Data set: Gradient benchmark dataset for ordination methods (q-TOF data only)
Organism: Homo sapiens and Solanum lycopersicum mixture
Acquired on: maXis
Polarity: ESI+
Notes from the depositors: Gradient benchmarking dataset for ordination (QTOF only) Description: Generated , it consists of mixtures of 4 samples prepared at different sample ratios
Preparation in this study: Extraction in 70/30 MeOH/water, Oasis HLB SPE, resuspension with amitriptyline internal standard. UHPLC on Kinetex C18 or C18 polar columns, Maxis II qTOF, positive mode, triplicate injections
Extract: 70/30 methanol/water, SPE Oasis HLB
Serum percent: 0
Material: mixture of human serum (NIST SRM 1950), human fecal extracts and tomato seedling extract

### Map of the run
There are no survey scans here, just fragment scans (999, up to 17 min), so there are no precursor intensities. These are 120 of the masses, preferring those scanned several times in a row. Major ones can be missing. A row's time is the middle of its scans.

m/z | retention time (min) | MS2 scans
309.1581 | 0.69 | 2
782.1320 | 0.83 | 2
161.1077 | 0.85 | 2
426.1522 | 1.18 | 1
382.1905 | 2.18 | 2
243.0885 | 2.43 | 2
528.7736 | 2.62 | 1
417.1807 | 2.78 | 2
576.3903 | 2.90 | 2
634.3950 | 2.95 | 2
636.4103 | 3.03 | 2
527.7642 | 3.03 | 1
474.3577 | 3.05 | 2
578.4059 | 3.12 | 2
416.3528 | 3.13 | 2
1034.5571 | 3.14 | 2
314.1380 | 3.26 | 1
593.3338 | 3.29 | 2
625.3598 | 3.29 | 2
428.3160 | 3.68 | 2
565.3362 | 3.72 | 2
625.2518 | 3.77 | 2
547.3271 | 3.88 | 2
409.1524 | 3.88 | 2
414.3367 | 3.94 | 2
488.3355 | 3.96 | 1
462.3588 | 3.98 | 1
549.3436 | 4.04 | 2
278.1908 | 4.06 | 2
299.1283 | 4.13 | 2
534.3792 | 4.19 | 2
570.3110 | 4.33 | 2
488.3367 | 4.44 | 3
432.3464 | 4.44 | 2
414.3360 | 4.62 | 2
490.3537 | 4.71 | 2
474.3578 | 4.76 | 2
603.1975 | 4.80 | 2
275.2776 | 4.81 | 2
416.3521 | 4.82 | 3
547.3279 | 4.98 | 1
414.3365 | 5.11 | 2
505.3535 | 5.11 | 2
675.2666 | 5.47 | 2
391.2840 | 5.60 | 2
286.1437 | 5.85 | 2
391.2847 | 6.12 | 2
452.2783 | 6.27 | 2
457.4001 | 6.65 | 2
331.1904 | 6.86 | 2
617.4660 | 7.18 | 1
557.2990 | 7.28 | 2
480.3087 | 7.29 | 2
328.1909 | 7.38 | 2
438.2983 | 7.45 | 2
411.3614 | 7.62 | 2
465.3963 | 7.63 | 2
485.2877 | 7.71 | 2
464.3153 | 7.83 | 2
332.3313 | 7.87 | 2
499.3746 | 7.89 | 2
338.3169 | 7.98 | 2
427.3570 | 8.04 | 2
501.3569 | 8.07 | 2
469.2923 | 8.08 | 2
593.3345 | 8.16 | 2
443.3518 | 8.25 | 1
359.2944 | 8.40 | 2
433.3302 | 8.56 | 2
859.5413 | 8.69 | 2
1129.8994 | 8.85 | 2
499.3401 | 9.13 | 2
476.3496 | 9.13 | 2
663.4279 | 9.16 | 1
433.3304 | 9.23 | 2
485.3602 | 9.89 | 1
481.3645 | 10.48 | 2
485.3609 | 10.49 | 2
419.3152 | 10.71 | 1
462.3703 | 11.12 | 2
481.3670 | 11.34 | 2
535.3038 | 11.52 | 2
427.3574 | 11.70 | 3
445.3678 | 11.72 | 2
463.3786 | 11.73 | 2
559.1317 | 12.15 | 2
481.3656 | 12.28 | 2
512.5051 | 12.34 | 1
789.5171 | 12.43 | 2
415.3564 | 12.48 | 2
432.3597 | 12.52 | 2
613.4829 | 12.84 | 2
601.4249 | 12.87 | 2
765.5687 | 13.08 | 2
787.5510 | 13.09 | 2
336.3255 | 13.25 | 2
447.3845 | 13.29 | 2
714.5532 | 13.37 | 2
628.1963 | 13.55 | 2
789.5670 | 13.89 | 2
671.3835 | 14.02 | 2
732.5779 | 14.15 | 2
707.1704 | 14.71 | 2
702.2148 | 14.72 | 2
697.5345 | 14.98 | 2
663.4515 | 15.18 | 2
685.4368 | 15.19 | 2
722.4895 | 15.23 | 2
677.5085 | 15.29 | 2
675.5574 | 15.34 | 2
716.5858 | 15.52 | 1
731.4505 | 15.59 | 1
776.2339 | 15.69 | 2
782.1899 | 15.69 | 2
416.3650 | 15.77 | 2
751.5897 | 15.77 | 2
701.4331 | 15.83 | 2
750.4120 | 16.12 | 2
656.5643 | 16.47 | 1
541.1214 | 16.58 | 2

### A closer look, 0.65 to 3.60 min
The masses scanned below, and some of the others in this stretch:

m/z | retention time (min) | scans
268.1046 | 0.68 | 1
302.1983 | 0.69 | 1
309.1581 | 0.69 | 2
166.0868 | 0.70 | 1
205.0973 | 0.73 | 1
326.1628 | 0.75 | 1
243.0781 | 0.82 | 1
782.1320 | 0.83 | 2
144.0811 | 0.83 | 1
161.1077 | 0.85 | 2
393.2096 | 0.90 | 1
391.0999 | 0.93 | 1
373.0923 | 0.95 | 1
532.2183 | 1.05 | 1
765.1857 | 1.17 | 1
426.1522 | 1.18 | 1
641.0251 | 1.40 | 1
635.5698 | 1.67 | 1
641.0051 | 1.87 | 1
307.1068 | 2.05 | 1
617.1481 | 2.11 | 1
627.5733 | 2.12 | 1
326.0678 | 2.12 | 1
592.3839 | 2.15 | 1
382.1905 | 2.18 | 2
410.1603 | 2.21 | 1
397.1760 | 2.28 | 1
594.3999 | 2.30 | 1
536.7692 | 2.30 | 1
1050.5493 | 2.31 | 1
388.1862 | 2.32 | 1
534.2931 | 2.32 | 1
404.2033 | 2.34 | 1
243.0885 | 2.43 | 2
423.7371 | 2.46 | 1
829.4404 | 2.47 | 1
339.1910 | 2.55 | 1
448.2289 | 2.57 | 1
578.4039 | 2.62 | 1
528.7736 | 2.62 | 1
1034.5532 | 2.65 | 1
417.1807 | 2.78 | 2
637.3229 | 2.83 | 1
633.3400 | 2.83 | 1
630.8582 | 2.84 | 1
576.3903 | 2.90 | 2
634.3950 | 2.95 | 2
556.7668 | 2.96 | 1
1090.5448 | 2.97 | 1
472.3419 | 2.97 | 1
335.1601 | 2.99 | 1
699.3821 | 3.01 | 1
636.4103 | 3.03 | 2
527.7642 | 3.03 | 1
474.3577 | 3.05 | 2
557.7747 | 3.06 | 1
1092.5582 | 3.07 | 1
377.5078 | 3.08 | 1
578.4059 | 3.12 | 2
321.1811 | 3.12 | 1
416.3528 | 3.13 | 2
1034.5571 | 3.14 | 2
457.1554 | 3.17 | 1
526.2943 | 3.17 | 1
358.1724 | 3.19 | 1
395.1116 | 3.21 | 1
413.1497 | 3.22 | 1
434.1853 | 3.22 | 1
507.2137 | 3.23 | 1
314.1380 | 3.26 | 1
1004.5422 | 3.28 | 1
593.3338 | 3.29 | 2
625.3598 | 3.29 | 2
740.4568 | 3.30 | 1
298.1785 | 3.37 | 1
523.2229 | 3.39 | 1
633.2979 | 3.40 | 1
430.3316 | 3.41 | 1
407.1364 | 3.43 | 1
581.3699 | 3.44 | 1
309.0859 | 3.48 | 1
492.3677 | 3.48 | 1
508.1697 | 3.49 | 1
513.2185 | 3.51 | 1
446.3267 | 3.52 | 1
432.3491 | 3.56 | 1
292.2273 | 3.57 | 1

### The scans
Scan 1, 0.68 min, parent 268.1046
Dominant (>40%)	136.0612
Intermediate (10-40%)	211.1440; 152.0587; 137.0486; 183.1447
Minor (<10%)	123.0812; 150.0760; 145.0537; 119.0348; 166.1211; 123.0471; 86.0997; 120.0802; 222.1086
Tentatively Adenosine, Nc1ncnc2c1ncn2C1OC(CO)C(O)C1O or a related isomer (C10H13N5O4, [M+H]+). Estimated probability 0.56. Likely class: Purine nucleosides.
Annotated peaks:
  152.0587 C7H8N2O2+•
  136.0612 C5H6N5+
  120.0802 C8H10N+
Possible structures for C10H13N5O4 [M+H]+ (probability):
  Adenosine, Nc1ncnc2c1ncn2C1OC(CO)C(O)C1O (0.36)
  none of these (0.64)

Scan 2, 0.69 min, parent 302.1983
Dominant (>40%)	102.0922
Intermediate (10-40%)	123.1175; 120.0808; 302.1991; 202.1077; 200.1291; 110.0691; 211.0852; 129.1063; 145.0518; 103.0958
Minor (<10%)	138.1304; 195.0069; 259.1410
By mass alone: 123.1175 C9H15+, 102.0922 C5H12NO+.

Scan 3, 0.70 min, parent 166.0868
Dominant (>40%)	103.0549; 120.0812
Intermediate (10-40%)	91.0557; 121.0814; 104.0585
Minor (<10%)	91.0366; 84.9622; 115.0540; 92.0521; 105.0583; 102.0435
Likely formula C9H11NO2 ([M+H]+, ion C9H12NO2+). A better scan would help confirm this. Estimated probability 0.79.
Annotated peaks:
  120.0812 C8H10N+ (CH2O2 lost)
  103.0549 C8H7+ (CH5NO2 lost)
Possible structures for C9H11NO2 [M+H]+ (probability):
  Phenylalanine, NC(Cc1ccccc1)C(=O)O (0.26)
  none of these (0.74)

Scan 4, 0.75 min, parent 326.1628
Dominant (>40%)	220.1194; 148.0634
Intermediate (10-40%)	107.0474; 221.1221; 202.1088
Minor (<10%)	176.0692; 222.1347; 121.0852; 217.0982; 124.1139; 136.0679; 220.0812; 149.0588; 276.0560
Candidate ion formulas, none certain: C16H25ClN3O2+, score 0.18.

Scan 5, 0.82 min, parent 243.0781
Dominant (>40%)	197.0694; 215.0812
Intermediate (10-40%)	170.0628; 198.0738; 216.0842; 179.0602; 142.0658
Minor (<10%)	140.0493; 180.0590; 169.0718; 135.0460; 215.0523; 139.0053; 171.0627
Reads as calcium adduct ion (CaC10H16N2ONa+). Estimated probability 0.69.

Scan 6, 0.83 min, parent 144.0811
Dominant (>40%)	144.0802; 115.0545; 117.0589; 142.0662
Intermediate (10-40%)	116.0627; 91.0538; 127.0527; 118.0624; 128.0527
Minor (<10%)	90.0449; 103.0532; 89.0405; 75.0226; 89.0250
Best ion formula, uncertain: C10H10N+. A better scan would help confirm this.

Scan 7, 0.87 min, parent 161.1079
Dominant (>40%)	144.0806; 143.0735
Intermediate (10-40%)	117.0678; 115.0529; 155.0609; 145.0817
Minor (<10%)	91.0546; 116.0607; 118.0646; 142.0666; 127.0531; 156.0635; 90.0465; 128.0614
[M+H]+ of C10H12N2, probably Tryptamine, NCCc1c[nH]c2ccccc12. Estimated probability 0.83. Likely class: Indoles and derivatives.
Annotated peaks:
  144.0806 C10H10N+ (NH3 lost)
  143.0735 C10H9N+•
  118.0646 C8H8N+ (C2H5N lost)
  91.0546 C7H7+ (C3H6N2 lost)
Possible structures for C10H12N2 [M+H]+ (probability):
  Tryptamine, NCCc1c[nH]c2ccccc12 (0.83)
  none of these (0.17)

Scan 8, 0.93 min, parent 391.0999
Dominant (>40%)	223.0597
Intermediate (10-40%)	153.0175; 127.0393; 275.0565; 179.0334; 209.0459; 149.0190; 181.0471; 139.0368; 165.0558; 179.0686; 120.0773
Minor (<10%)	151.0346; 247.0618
By mass alone: 127.0393 C6H7O3+.

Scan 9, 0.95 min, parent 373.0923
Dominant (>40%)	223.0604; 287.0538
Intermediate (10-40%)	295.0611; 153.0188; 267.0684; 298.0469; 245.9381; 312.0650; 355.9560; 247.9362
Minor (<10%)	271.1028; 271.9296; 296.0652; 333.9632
Best ion formula, uncertain: C19H17O8+. Estimated probability 0.79.
Annotated peaks:
  298.0469 C16H10O6+•
  295.0611 C17H11O5+ (C2H6O3 lost)
  287.0538 C15H11O6+ (C4H6O2 lost)
  223.0604 C11H11O5+
  153.0188 C7H5O4+

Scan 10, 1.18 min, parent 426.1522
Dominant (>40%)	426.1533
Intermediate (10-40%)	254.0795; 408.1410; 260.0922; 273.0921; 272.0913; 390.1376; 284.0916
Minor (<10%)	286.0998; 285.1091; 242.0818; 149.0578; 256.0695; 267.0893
Best ion formula, uncertain: C23H24NO7+. Estimated probability 0.82.
Annotated peaks:
  426.1533 C23H24NO7+ (precursor)
  286.0998 C20H14O2+•
  284.0916 C16H14NO4+
  273.0921 C19H13O2+
  272.0913 C15H14NO4+
  267.0893 C16H13NO3+•
  260.0922 C14H14NO4+
  254.0795 C12H14O6+•
  242.0818 C14H12NO3+

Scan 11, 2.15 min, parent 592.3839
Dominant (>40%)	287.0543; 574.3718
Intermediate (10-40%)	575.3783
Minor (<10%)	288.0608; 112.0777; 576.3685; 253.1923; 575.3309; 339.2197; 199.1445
Best ion formula, uncertain: C33H54NO8+. Estimated probability 0.76. Likely class: Steroids and steroid derivatives.
Annotated peaks:
  574.3718 C33H52NO7+ (H2O lost)
  287.0543 C15H11O6+
Possible structures for C33H53NO8 [M+H]+ (probability):
  Edpetiline, CC1CCC2N(C1)CC1C3CC4C(CC(=O)C5CC(OC6OC(CO)C(O)C(O)C6O)CCC54C)C3CCC1C2(C)O (0.11)
  CC1CNC2C(C)C3C(CC4C5CC=C6CC(OC7OC(CO)C(O)C(O)C7O)CCC6(C)C5CCC43C)OC2(O)C1 (in silico) (0.10)
  none of these (0.79)

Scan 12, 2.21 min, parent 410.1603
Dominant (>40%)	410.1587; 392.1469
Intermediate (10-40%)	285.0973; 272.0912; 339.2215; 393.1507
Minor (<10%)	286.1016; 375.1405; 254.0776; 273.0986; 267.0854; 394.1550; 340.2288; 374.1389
The ion is C23H24NO6+. A better scan would help confirm this.

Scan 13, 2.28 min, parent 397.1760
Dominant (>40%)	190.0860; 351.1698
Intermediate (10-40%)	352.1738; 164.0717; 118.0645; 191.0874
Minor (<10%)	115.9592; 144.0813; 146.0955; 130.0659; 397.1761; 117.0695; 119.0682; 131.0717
Tentatively Benazeprilat, O=C(O)CN1C(=O)C(NC(CCc2ccccc2)C(=O)O)CCc2ccccc21 or a related isomer (C22H24N2O5, [M+H]+). Estimated probability 0.59. Likely class: Carboxylic acids and derivatives.
Annotated peaks:
  397.1761 C22H25N2O5+ (precursor)
  351.1698 C21H23N2O3+ (CH2O2 lost)
  190.0860 C11H12NO2+
  146.0955 C10H12N+
  144.0813 C10H10N+
  130.0659 C9H8N+
  118.0645 C8H8N+
  117.0695 C9H9+

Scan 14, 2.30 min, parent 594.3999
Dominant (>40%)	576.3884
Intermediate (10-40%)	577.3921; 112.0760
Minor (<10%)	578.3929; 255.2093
Best ion formula, uncertain: C33H56NO8+. Estimated probability 0.77. Likely class: Steroids and steroid derivatives.
Annotated peaks:
  576.3884 C33H54NO7+ (H2O lost)
  112.0760 C6H10NO+

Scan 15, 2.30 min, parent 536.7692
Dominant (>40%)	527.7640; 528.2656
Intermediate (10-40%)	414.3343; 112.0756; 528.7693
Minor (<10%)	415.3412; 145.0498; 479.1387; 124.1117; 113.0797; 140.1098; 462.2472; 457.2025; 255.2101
By mass alone: 124.1117 C8H14N+, 112.0756 C6H10NO+.

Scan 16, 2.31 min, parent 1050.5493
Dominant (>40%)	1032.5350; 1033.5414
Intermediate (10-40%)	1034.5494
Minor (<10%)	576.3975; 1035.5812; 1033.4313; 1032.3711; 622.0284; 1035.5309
Best ion formula, uncertain: C50H84NO22+. This ion alone may not settle the call. Estimated probability 0.80.
Annotated peaks:
  1032.5350 C50H82NO21+ (H2O lost)

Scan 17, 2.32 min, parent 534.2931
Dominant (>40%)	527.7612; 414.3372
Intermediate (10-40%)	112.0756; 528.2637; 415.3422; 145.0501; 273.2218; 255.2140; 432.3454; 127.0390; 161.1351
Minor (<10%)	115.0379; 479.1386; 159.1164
By mass alone: 159.1164 C12H15+, 127.0390 C6H7O3+.

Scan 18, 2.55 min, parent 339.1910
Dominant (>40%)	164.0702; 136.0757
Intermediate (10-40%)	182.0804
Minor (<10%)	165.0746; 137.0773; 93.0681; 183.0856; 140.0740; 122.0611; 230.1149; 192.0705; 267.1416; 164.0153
By mass alone: 136.0757 C8H10NO+. Candidate ion formulas, none certain: C17H27N2O5+, score 0.27.

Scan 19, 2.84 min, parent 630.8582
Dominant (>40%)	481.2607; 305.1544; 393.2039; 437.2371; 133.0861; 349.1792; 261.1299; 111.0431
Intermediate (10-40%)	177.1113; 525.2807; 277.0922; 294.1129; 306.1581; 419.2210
By mass alone: 133.0861 C6H13O3+.

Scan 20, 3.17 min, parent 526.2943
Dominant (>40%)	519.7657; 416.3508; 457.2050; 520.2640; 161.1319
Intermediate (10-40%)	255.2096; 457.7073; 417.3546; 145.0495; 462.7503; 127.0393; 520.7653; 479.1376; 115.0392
By mass alone: 161.1319 C12H17+, 127.0393 C6H7O3+, 115.0392 C5H7O3+.

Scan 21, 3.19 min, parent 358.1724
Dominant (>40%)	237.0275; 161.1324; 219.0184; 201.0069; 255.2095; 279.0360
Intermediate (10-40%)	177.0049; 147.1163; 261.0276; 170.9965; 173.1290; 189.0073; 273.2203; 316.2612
Reads as calcium adduct ion (CaC10H30N4O7+). Estimated probability 0.55.

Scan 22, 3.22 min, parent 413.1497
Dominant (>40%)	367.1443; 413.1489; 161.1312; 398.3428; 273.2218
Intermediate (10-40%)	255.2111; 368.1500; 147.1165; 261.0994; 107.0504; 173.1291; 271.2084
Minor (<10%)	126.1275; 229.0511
The ion is C25H21N2O4+. A better scan would help confirm this.

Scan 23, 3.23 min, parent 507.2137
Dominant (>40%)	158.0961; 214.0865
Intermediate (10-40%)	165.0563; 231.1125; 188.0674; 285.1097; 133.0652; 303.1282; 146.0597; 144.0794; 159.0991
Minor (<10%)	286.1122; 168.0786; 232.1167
By mass alone: 158.0961 C11H12N+.

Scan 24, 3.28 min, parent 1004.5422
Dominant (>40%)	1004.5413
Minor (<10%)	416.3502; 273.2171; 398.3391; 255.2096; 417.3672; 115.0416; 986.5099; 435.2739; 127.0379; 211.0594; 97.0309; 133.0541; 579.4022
Likely formula C49H81NO20 ([M+H]+, ion C49H82NO20+). Estimated probability 0.74. Likely class: Steroids and steroid derivatives.
Annotated peaks:
  1004.5413 C49H82NO20+ (precursor)
  986.5099 C49H78O20+•
  579.4022 C37H55O5+
  435.2739 C25H39O6+
  255.2096 C19H27+
  211.0594 C10H11O5+
  115.0416 C8H5N+•

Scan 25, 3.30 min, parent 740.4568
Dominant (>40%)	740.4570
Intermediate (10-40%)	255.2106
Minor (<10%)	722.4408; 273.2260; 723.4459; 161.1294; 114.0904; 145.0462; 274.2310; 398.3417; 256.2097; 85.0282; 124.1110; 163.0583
By mass alone: 85.0282 C4H5O2+.

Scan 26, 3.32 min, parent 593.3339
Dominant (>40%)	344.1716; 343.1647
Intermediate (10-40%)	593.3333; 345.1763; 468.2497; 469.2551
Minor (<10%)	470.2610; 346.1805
Likely formula C33H44N4O6 ([M+H]+, ion C33H45N4O6+). Estimated probability 0.73. Likely class: Tetrapyrroles and derivatives.
Annotated peaks:
  593.3333 C33H45N4O6+ (precursor)
  469.2551 C26H35N3O5+•
  468.2497 C26H34N3O5+
  344.1716 C19H24N2O4+•
  343.1647 C19H23N2O4+
Possible structures for C33H44N4O6 [M+H]+ (probability):
  CCC1=C(C)C(Cc2[nH]c(C=C3N=C(CC4NC(=O)C(C)C4CC)C(C)=C3CCC(=O)O)c(CCC(=O)O)c2C)NC1=O (in silico) (0.16)
  none of these (0.84)

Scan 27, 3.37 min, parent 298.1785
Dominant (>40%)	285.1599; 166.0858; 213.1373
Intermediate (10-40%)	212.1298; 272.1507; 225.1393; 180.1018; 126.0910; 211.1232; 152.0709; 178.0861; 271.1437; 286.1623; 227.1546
By mass alone: 152.0709 C8H10NO2+.

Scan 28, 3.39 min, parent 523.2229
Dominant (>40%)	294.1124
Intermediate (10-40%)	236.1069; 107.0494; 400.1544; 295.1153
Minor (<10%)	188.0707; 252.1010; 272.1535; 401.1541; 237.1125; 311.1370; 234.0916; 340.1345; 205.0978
Best ion formula, uncertain: C32H31N2O5+. Estimated probability 0.69.
Annotated peaks:
  401.1541 C29H21O2+
  400.1544 C25H22NO4+
  294.1124 C18H16NO3+
  252.1010 C16H14NO2+
  236.1069 C16H14NO+
  234.0916 C16H12NO+
  188.0707 C11H10NO2+
  107.0494 C7H7O+

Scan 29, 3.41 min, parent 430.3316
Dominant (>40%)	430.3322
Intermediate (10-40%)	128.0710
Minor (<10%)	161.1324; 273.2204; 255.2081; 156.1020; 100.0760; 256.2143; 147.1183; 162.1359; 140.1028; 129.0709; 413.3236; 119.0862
Likely formula C27H43NO3 ([M+H]+, ion C27H44NO3+). Estimated probability 0.85. Likely class: Steroids and steroid derivatives.
Annotated peaks:
  430.3322 C27H44NO3+ (precursor)
  273.2204 C19H29O+
  161.1324 C12H17+
  156.1020 C8H14NO2+
  128.0710 C6H10NO2+
  119.0862 C9H11+
  100.0760 C5H10NO+

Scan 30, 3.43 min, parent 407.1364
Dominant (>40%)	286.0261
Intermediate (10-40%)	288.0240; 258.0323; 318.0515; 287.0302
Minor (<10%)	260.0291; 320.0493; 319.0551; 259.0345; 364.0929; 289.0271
[M+H]+ of C20H23ClN2O5, probably Amlodipine metabolite M9, CCOC(=O)c1c(COCCN)nc(C)c(C(=O)OC)c1-c1ccccc1Cl. Much of the strong signal is not assigned to this ion.

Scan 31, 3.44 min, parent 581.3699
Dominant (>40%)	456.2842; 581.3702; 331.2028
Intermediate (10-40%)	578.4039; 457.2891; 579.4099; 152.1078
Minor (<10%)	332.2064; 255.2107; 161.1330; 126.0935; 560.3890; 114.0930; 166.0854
By mass alone: 161.1330 C12H17+, 152.1078 C9H14NO+.

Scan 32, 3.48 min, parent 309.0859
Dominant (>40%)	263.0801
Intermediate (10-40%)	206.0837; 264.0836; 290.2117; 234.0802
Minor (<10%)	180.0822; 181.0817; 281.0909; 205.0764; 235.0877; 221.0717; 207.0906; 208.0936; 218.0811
Neutral losses: CH2O2 to 263.0801. Candidate ion formulas, none certain: C15H12F3N2O2+, score 0.38.

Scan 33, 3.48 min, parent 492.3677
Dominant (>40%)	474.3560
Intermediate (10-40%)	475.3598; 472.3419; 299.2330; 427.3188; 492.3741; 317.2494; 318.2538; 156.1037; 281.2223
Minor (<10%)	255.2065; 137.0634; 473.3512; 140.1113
Neutral losses: H2O to 474.3560.

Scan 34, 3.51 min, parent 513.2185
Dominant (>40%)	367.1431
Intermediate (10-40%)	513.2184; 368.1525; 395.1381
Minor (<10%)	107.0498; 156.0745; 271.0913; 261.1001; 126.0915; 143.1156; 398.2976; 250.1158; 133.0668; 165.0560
By mass alone: 126.0915 C7H12NO+, 107.0498 C7H7O+.

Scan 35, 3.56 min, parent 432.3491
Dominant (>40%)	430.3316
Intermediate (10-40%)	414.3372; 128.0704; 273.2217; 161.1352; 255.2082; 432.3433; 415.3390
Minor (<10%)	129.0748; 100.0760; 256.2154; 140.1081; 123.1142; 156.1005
Best ion formula, uncertain: C27H46NO3+. A better scan would help confirm this.

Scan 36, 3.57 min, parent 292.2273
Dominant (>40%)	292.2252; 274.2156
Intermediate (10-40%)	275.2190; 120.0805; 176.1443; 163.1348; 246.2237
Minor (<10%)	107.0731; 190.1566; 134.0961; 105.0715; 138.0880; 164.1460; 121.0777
Neutral losses: H2O to 274.2156. Candidate ion formulas, none certain: C18H30NO2+, score 0.90. Top candidate: [M+H]+ of C18H29NO2. Under C18H30NO2+: fragments: 274.2156 C18H28NO+, 176.1443 C12H18N+, 134.0961 C9H12N+, 120.0805 C8H10N+.

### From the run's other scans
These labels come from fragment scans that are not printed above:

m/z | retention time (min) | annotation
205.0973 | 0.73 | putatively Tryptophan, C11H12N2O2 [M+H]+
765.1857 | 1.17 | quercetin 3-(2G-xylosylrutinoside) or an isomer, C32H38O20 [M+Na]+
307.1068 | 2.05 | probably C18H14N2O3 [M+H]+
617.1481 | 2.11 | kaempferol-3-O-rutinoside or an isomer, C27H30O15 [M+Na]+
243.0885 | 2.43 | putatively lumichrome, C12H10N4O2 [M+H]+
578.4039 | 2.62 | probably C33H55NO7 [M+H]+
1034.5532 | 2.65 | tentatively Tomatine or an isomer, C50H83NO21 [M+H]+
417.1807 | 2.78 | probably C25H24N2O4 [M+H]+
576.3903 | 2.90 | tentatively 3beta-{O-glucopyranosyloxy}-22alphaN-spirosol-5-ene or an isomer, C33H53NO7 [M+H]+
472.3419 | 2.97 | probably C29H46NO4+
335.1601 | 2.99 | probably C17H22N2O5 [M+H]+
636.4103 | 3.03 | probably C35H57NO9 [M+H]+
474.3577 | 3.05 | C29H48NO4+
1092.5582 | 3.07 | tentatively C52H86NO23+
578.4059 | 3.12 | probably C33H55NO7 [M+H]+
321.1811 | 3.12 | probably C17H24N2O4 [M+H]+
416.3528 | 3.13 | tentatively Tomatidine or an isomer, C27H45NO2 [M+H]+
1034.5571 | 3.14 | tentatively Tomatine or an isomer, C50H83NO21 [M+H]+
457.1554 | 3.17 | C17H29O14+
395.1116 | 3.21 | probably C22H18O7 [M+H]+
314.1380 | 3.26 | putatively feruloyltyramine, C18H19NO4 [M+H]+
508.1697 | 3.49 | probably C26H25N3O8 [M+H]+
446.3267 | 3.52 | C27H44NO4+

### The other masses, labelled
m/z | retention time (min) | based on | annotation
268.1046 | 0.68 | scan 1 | tentatively Adenosine or an isomer, C10H13N5O4 [M+H]+
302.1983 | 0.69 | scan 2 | no label
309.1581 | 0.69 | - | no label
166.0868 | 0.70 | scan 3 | probably C9H11NO2 [M+H]+
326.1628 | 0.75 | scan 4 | no label
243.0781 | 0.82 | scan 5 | probably a calcium adduct ion
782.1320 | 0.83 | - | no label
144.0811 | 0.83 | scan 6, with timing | probably [M+H-NH3]+ of the molecule that gives 161.1077 (likely Tryptamine)
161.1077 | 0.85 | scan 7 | likely Tryptamine, C10H12N2 [M+H]+
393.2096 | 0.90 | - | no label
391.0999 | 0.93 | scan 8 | no label
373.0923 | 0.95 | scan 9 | tentatively C19H17O8+
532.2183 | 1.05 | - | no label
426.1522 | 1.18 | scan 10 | tentatively C23H24NO7+
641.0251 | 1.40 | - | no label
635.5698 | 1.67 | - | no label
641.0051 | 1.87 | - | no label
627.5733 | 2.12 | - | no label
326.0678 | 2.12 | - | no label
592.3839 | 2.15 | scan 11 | tentatively C33H54NO8+
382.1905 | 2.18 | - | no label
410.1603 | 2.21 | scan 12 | probably C23H24NO6+
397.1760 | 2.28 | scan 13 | tentatively Benazeprilat or an isomer, C22H24N2O5 [M+H]+
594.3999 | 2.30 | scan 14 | tentatively C33H56NO8+
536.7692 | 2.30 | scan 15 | no label
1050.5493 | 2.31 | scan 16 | tentatively C50H84NO22+
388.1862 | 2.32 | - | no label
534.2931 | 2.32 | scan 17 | no label
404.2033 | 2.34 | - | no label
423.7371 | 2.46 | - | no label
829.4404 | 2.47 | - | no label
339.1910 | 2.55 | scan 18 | no label
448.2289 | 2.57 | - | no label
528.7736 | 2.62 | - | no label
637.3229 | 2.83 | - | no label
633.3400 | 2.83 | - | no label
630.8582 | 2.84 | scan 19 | no label
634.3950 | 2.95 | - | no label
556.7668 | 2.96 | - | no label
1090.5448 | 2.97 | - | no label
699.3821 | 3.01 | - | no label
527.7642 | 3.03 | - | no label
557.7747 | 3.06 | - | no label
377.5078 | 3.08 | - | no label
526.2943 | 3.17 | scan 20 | no label
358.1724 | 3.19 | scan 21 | probably a calcium adduct ion
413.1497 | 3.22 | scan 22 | probably C25H21N2O4+
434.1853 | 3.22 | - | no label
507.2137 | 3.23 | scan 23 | no label
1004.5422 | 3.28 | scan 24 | probably C49H81NO20 [M+H]+
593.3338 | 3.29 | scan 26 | probably C33H44N4O6 [M+H]+
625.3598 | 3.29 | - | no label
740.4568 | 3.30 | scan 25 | no label
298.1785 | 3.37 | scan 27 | no label
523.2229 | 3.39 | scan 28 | tentatively C32H31N2O5+
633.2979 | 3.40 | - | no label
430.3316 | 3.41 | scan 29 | probably C27H43NO3 [M+H]+
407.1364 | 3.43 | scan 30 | likely Amlodipine metabolite M9, C20H23ClN2O5 [M+H]+ (the spectrum may be mixed)
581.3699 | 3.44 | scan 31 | no label
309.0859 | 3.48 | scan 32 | no label
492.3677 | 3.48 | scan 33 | no label
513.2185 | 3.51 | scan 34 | no label
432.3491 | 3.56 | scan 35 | tentatively C27H46NO3+
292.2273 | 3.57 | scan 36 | no label

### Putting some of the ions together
- At 0.85 min, 2 masses probably come from one molecule, likely Tryptamine (C10H12N2): 161.1077 [M+H]+ and 144.0811 [M+H-NH3]+.